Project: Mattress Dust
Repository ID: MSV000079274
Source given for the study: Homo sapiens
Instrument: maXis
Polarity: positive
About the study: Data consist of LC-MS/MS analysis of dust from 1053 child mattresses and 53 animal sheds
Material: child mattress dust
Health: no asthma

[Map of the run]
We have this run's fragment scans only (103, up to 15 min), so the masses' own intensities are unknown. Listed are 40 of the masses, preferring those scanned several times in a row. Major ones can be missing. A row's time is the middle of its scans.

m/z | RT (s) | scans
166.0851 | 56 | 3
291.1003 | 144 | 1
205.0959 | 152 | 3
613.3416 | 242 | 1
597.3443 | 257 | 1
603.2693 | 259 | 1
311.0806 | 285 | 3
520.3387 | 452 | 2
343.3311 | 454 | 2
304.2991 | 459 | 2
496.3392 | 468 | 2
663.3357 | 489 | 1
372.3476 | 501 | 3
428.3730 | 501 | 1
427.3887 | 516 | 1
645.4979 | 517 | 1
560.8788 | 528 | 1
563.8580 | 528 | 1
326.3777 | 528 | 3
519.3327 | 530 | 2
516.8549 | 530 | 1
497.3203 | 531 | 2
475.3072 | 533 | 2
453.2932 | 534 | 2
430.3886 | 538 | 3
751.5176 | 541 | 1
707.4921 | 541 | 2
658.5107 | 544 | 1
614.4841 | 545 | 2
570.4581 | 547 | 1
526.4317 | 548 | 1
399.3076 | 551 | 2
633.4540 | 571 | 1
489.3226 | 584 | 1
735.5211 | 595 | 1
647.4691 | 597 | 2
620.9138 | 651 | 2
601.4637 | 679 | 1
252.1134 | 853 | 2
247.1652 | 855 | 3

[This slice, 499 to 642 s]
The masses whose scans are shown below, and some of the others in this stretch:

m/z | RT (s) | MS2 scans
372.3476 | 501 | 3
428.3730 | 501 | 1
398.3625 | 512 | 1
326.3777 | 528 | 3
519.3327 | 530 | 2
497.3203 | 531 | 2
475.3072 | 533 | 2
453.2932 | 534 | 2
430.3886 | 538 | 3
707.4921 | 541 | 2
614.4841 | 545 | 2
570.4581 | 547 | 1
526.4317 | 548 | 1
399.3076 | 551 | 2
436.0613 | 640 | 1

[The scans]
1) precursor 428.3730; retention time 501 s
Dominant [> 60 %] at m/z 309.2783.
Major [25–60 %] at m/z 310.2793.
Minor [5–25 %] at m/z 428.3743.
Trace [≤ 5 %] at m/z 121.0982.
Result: Composition C25H50NO4+; not identified further. Estimated probability 0.98.
Candidates for C25H50NO4 [M]+, with the chance of each:
CCCCCCCCC=CCCCCCCCC(=O)OCC[N+](C)(CCO)CCO: 23%
none of these: 77%
Peak formulas, by exact mass:
428.3743 C25H50NO4+ (precursor)
309.2783 C20H37O2+

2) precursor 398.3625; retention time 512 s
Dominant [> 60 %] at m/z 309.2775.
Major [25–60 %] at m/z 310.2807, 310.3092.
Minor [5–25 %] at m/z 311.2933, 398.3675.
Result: Composition C24H48NO3+; not identified further. Estimated probability 1.00. Likely class: Fatty Acyls.
Candidates for C24H48NO3 [M]+, with the chance of each:
CCCCCCCCC=CCCCCCCCC(=O)OCC[N+](C)(C)CCO: 23%
none of these: 77%
Peak formulas, by exact mass:
311.2933 C20H39O2+
310.3092 C20H40NO+
309.2775 C20H37O2+

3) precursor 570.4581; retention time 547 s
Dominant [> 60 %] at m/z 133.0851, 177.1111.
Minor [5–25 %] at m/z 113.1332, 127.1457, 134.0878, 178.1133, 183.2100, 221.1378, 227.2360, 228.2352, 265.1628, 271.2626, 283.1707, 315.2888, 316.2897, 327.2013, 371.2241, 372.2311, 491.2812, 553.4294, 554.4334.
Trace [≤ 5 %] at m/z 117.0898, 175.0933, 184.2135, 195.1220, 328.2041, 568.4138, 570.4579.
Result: C29H64NO9+; most likely C29H60O9 as [M+NH4]+. No structure assigned. Estimated probability 1.00. Likely class: Organooxygen compounds.
Candidates for C29H60O9 [M+NH4]+, with the chance of each:
CCCCCCCCCCCCCOCCOCCOCCOCCOCCOCCOCCOCCO: 28%
CC(C)CCCCCCCCCCOCCOCCOCCOCCOCCOCCOCCOCCO: 10%
none of these: 62%
Peak formulas, by exact mass:
570.4579 C29H64NO9+ (precursor)
553.4294 C29H61O9+
371.2241 C16H35O9+
327.2013 C14H31O8+
271.2626 C17H35O2+
265.1628 C12H25O6+
227.2360 C15H31O+
221.1378 C10H21O5+
195.1220 C8H19O5+
183.2100 C13H27+
177.1111 C8H17O4+
133.0851 C6H13O3+
117.0898 C6H13O2+
113.1332 C8H17+

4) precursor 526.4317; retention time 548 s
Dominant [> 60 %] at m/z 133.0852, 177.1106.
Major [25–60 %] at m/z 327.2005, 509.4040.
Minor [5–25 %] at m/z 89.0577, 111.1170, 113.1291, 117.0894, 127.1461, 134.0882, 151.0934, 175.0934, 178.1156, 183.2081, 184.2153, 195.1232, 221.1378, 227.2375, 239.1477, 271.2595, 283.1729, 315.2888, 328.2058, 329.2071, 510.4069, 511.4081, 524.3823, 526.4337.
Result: C27H60NO8+; most likely C27H56O8 as [M+NH4]+. No structure assigned. Estimated probability 1.00. Likely class: Organooxygen compounds.
Candidates for C27H56O8 [M+NH4]+, with the chance of each:
CCCCCCCCCCCCCOCCOCCOCCOCCOCCOCCOCCO: 23%
CC(C)CCCCCCCCCCOCCOCCOCCOCCOCCOCCOCCO: 15%
none of these: 62%
Peak formulas, by exact mass:
526.4337 C27H60NO8+ (precursor)
509.4040 C27H57O8+
327.2005 C14H31O8+
283.1729 C12H27O7+
239.1477 C10H23O6+
227.2375 C15H31O+
195.1232 C8H19O5+
117.0894 C6H13O2+
111.1170 C8H15+

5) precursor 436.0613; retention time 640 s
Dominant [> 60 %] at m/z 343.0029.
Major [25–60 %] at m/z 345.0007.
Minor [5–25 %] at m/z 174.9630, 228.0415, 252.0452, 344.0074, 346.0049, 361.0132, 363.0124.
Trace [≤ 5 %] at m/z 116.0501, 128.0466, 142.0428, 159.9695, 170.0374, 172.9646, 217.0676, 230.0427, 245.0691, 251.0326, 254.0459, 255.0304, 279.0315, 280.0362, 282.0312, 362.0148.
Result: C23H16Cl2N3O2+; most likely C23H15Cl2N3O2 as [M+H]+. No structure assigned. Estimated probability 0.94. Likely class: Naphthalenes.
Candidates for C23H15Cl2N3O2 [M+H]+, with the chance of each:
O=C(Nc1ccccc1)c1cc2ccccc2c(N=Nc2cc(Cl)ccc2Cl)c1O: 48%
O=C(Nc1ccccc1)c1cc2ccccc2c(N=Nc2ccc(Cl)cc2Cl)c1O (in silico): 4%
Cc1ccc2c(c1)oc1c(C(=O)Nc3ccccc3)nn(-c3ccc(Cl)cc3Cl)c12: 3%
none of these: 45%
Peak formulas, by exact mass:
363.0124 C20H9Cl2N2O+
343.0029 C17H9Cl2N2O2+
255.0304 C14H8ClN2O+
254.0459 C14H9ClN3+
142.0428 C7H9ClN+

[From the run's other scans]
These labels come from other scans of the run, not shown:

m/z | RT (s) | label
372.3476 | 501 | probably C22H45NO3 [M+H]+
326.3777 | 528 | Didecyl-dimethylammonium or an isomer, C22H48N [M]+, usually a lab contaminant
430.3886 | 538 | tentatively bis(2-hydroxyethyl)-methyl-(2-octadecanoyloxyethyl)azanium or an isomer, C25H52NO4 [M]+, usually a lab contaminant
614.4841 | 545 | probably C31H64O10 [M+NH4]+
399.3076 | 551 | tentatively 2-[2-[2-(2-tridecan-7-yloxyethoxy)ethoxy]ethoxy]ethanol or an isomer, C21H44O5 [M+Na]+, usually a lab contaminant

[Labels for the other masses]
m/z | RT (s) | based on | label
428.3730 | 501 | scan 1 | C25H50NO4+
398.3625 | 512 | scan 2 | C24H48NO3+
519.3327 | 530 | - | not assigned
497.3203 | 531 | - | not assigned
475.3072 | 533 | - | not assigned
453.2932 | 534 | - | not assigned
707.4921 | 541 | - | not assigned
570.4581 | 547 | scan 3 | probably C29H60O9 [M+NH4]+
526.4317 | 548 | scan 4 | probably C27H56O8 [M+NH4]+
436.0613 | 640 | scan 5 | probably C23H15Cl2N3O2 [M+H]+